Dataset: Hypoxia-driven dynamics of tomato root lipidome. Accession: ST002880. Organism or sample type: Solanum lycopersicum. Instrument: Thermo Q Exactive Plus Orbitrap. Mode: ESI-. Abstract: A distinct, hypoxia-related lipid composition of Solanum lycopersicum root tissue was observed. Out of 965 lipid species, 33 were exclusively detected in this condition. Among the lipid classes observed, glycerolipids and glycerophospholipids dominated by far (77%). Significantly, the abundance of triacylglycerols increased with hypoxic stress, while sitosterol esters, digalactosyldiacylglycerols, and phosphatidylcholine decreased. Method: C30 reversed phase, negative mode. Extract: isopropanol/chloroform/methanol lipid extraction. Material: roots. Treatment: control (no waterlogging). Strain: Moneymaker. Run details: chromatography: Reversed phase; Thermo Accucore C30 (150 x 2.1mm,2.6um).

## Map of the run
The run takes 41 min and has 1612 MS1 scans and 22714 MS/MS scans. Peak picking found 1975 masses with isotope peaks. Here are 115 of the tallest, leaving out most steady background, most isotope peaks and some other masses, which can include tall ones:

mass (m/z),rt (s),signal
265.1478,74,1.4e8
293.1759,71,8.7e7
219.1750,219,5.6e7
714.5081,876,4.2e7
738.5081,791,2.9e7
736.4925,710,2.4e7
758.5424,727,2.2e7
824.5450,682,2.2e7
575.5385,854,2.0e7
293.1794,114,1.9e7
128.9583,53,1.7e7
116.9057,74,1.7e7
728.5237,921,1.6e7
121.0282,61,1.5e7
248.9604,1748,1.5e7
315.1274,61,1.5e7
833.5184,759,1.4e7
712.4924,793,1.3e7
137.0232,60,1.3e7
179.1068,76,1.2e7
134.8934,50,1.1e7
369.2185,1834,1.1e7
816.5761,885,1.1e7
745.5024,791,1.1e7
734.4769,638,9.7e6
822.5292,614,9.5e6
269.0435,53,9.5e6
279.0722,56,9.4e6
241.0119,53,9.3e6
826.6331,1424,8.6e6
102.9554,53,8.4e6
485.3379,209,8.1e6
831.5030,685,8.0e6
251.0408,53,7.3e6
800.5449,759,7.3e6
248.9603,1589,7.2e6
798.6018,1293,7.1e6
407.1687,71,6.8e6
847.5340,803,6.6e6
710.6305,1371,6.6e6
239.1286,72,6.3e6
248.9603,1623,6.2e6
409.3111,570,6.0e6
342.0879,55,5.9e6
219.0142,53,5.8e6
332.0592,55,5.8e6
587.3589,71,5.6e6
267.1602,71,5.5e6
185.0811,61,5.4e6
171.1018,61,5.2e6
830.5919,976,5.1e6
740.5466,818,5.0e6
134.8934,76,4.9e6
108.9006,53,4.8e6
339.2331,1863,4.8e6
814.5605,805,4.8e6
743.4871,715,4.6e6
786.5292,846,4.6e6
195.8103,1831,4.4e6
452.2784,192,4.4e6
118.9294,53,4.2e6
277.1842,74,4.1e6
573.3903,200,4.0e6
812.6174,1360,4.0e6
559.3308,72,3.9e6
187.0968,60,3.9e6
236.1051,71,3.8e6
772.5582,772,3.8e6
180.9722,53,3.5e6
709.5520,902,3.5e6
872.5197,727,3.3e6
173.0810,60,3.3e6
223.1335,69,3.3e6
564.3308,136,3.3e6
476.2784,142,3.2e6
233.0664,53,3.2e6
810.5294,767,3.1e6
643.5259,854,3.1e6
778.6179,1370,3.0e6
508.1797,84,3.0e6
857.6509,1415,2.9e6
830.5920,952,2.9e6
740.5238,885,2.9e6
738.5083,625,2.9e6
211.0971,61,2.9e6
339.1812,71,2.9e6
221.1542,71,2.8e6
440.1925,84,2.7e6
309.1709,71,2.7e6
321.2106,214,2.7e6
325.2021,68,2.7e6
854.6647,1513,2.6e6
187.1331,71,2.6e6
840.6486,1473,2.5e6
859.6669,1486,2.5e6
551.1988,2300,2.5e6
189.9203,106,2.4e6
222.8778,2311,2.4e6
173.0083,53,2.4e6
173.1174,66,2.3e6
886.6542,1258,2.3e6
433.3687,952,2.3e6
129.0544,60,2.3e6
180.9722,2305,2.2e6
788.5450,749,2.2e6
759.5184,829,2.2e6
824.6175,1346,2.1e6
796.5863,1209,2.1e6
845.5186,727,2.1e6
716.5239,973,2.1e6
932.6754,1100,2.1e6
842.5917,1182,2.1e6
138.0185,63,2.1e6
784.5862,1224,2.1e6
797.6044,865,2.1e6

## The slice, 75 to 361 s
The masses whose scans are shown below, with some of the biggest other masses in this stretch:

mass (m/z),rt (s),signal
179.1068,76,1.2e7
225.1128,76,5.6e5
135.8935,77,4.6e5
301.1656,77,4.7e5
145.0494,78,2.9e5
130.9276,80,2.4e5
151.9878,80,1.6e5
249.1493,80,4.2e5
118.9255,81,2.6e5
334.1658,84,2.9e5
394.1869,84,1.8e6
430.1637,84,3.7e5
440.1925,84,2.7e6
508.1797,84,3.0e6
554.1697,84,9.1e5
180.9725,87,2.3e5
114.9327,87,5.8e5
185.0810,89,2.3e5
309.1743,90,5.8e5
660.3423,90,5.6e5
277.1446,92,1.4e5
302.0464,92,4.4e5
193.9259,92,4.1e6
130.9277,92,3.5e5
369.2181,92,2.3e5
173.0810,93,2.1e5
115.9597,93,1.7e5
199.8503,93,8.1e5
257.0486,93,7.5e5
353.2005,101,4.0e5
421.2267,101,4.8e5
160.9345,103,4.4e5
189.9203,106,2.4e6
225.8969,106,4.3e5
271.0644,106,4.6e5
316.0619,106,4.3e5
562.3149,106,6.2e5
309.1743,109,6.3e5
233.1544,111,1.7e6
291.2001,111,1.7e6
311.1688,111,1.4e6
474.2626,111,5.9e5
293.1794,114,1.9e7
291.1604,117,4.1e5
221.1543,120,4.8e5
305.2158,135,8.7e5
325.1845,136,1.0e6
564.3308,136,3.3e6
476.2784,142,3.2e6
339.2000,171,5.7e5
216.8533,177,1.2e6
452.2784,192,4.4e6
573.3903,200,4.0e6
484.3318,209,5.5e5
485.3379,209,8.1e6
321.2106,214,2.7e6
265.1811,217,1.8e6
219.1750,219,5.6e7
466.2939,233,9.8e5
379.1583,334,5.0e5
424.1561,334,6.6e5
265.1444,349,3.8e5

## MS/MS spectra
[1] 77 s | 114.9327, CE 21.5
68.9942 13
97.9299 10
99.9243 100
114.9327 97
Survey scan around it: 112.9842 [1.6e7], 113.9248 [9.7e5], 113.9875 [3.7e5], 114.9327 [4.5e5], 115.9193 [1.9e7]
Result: Reads as inorganic or metal-containing ion. A better scan would help confirm this. (p = 0.78)

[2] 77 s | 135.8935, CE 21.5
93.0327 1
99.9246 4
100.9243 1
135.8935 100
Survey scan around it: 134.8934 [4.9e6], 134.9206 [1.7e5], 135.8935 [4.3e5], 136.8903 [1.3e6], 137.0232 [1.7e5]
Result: Reads as inorganic or metal-containing ion. A better scan would help confirm this. (p = 0.78)

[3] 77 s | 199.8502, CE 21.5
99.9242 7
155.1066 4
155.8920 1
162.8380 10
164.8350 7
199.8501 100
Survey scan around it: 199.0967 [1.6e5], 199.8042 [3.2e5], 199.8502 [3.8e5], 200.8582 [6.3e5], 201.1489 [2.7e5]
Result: Reads as inorganic or metal-containing ion. (p = 0.80) The spectrum may be mixed.

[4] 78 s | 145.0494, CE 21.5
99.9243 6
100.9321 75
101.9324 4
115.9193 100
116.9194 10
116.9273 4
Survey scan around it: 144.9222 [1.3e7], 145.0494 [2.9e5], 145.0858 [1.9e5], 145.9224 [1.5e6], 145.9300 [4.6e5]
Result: Reads as inorganic or metal-containing ion. (p = 0.80) The spectrum may be mixed.

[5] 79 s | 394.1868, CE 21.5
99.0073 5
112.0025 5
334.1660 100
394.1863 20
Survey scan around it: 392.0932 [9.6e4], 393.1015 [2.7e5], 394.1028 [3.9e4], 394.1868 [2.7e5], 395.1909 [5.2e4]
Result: Ion formula probably C20H28NO7-. (p = 0.78).
Fragment ions: 334.1660 C18H24NO5- (C2H4O2 lost) | 394.1863 precursor

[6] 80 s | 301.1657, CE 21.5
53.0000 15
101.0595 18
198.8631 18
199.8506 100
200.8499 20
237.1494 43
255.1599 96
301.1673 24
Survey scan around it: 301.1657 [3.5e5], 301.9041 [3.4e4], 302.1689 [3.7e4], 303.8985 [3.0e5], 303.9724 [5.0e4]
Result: Ion formula C15H25O6-; adduct and structure open.

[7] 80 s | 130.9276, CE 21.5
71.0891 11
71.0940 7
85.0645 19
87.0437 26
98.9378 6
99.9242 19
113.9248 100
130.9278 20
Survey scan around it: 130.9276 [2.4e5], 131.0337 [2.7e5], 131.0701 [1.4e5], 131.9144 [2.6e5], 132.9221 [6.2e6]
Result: Reads as inorganic or metal-containing ion. (p = 0.80) The spectrum may be mixed.

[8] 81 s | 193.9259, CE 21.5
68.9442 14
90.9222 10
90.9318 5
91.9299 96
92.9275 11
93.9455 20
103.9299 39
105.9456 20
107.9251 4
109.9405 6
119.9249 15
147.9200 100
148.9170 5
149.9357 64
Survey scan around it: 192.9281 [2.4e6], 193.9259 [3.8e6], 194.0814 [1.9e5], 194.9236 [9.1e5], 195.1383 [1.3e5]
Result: Reads as inorganic or metal-containing ion. (p = 0.80)

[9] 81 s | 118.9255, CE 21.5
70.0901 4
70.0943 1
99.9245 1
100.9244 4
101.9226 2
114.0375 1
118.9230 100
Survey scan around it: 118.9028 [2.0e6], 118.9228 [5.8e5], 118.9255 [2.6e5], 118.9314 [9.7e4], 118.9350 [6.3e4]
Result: Reads as inorganic or metal-containing ion. (p = 0.80) The spectrum may be mixed.

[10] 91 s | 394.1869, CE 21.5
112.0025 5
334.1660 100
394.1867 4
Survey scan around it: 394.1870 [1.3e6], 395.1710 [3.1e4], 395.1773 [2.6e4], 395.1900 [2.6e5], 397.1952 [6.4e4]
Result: Ion formula probably C20H28NO7-. (p = 0.78).
Fragment ions: 334.1660 C18H24NO5- (C2H4O2 lost) | 394.1867 precursor

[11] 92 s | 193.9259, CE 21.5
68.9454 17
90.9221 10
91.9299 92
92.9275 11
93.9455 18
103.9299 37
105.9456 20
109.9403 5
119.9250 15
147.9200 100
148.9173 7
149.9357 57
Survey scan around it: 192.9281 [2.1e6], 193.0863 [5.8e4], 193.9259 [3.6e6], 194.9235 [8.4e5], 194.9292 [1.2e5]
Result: Reads as inorganic or metal-containing ion. (p = 0.80)

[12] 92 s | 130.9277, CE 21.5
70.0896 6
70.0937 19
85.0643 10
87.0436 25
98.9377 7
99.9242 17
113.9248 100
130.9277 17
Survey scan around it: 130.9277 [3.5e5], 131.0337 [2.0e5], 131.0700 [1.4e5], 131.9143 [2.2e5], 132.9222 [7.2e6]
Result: Reads as inorganic or metal-containing ion. (p = 0.80) The spectrum may be mixed.

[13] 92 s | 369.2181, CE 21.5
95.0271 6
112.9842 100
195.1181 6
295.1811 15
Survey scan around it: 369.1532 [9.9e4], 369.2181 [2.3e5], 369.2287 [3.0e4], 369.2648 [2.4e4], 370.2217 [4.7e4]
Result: Ion formula probably C22H29N2O3-. A better scan would help confirm this. Much of the strong signal is not assigned to this ion.

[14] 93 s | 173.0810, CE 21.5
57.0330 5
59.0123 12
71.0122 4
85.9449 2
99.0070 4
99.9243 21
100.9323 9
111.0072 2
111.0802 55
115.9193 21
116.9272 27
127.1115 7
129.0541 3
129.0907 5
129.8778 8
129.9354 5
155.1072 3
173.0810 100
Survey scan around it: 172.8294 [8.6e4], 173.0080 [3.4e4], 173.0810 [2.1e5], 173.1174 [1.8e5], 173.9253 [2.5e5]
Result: Reads as inorganic or metal-containing ion. A better scan would help confirm this. (p = 0.78) The spectrum may be mixed.

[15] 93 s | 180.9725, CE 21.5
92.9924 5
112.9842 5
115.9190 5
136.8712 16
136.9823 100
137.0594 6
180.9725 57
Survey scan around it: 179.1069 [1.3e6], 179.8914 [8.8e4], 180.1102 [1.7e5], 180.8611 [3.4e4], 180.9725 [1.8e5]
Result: Reads as inorganic or metal-containing ion. (p = 0.80)

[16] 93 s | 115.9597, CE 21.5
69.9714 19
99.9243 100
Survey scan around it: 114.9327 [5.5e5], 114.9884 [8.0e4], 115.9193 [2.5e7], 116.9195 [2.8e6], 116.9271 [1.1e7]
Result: Reads as inorganic or metal-containing ion. A better scan would help confirm this. (p = 0.78) The spectrum may be mixed.

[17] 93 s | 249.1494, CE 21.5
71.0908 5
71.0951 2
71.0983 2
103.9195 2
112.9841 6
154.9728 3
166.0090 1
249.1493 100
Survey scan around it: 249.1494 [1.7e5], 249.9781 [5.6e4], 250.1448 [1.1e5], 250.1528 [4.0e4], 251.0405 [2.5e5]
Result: Ion formula probably C15H21O3-. A better scan would help confirm this.

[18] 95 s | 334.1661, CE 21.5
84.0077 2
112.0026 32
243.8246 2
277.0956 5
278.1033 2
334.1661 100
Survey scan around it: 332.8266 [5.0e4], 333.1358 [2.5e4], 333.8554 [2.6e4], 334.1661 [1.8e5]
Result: This mass peaks at the same time as that of scan 5, which has this ion among its fragments, so it may be a piece broken off in the ion source. From this scan alone: Ion formula probably C18H24NO5-.

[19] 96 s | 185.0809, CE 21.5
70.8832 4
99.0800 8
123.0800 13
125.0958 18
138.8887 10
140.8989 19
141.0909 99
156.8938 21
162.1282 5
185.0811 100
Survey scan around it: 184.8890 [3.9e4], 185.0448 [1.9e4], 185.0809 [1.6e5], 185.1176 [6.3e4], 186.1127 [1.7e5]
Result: Losses from the precursor: CO2 to 141.0909.

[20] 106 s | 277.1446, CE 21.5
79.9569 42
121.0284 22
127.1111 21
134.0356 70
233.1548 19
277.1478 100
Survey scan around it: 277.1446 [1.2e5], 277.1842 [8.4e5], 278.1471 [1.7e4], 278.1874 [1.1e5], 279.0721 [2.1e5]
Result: Ion formula probably C16H21O4-. A better scan would help confirm this. The spectrum may be mixed.

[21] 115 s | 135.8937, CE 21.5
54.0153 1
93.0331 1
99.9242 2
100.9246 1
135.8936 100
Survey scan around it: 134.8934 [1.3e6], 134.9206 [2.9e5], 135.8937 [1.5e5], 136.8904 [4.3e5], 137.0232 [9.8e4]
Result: Reads as inorganic or metal-containing ion. A better scan would help confirm this. (p = 0.78)

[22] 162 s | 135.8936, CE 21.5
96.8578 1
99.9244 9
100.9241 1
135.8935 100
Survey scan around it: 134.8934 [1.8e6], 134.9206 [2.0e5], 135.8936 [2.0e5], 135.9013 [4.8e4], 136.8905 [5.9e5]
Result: Reads as inorganic or metal-containing ion. A better scan would help confirm this. (p = 0.78)

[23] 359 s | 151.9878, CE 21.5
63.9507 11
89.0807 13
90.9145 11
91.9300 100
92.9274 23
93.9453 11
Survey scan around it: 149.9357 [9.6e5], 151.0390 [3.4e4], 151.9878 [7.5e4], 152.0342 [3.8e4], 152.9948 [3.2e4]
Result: Reads as inorganic or metal-containing ion. (p = 0.80)

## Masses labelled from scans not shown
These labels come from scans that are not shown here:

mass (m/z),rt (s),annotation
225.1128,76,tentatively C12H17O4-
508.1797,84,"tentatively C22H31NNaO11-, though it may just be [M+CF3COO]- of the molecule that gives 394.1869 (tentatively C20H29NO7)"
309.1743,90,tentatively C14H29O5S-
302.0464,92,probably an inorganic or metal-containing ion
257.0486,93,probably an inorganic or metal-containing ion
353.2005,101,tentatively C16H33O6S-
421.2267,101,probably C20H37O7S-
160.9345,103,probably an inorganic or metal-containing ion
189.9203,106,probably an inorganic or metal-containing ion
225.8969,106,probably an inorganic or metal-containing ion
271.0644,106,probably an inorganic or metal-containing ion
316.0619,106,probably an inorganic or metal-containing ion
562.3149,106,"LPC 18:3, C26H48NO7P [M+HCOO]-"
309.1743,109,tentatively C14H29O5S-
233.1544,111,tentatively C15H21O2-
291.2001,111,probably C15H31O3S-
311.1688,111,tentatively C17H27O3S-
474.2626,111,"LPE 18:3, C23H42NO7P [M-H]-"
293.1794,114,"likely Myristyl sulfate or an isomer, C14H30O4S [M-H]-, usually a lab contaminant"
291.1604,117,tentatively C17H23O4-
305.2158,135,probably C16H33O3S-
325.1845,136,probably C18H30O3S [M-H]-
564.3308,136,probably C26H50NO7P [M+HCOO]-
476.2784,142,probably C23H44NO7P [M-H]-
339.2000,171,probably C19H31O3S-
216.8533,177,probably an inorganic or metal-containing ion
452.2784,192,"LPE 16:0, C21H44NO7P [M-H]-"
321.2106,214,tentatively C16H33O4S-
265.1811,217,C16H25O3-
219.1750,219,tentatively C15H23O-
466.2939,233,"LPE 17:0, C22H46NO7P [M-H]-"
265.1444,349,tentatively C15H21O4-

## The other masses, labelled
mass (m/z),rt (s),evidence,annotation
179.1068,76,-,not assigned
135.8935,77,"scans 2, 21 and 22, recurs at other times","probably an inorganic or metal-containing ion (perhaps background, or a peak's tail)"
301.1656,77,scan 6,probably C15H25O6-
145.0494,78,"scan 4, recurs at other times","probably an inorganic or metal-containing ion (perhaps background, or a peak's tail)"
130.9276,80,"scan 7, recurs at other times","probably an inorganic or metal-containing ion (perhaps background, or a peak's tail)"
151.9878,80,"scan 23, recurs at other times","probably an inorganic or metal-containing ion (perhaps background, or a peak's tail)"
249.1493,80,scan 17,tentatively C15H21O3-
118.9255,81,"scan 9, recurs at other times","probably an inorganic or metal-containing ion (perhaps background, or a peak's tail)"
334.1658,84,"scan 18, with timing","C18H24NO5-, probably an in-source fragment of the molecule that gives 394.1869 (tentatively C20H29NO7)"
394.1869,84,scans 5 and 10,"tentatively C20H28NO7-, which with 440.1925, 430.1637 and 334.1658 fits [M-H]- of C20H29NO7"
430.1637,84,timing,probably [M+Cl]- of the molecule that gives 394.1869 (tentatively C20H29NO7)
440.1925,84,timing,probably [M+HCOO]- of the molecule that gives 394.1869 (tentatively C20H29NO7)
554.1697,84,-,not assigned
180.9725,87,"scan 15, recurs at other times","probably an inorganic or metal-containing ion (perhaps background, or a peak's tail)"
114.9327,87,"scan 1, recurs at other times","probably an inorganic or metal-containing ion (perhaps background, or a peak's tail)"
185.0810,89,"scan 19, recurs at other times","not assigned (perhaps background, or a peak's tail)"
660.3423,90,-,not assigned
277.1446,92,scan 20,tentatively C16H21O4- (the spectrum may be mixed)
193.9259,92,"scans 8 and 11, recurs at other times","probably an inorganic or metal-containing ion (perhaps background, or a peak's tail)"
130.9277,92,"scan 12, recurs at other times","probably an inorganic or metal-containing ion (perhaps background, or a peak's tail)"
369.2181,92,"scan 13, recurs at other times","tentatively C22H29N2O3- (the spectrum may be mixed) (perhaps background, or a peak's tail)"
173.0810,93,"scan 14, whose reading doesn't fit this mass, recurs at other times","not assigned (perhaps background, or a peak's tail)"
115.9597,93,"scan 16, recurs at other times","probably an inorganic or metal-containing ion (perhaps background, or a peak's tail)"
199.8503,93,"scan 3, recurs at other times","probably an inorganic or metal-containing ion (perhaps background, or a peak's tail)"
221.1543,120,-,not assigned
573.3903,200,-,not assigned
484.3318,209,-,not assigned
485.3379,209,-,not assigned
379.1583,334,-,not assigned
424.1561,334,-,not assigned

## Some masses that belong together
- At 84 s, 4 masses probably come from one molecule, C20H29NO7: 394.1869 [M-H]-, 440.1925 [M+HCOO]-, 430.1637 [M+Cl]- and 334.1658 fragment.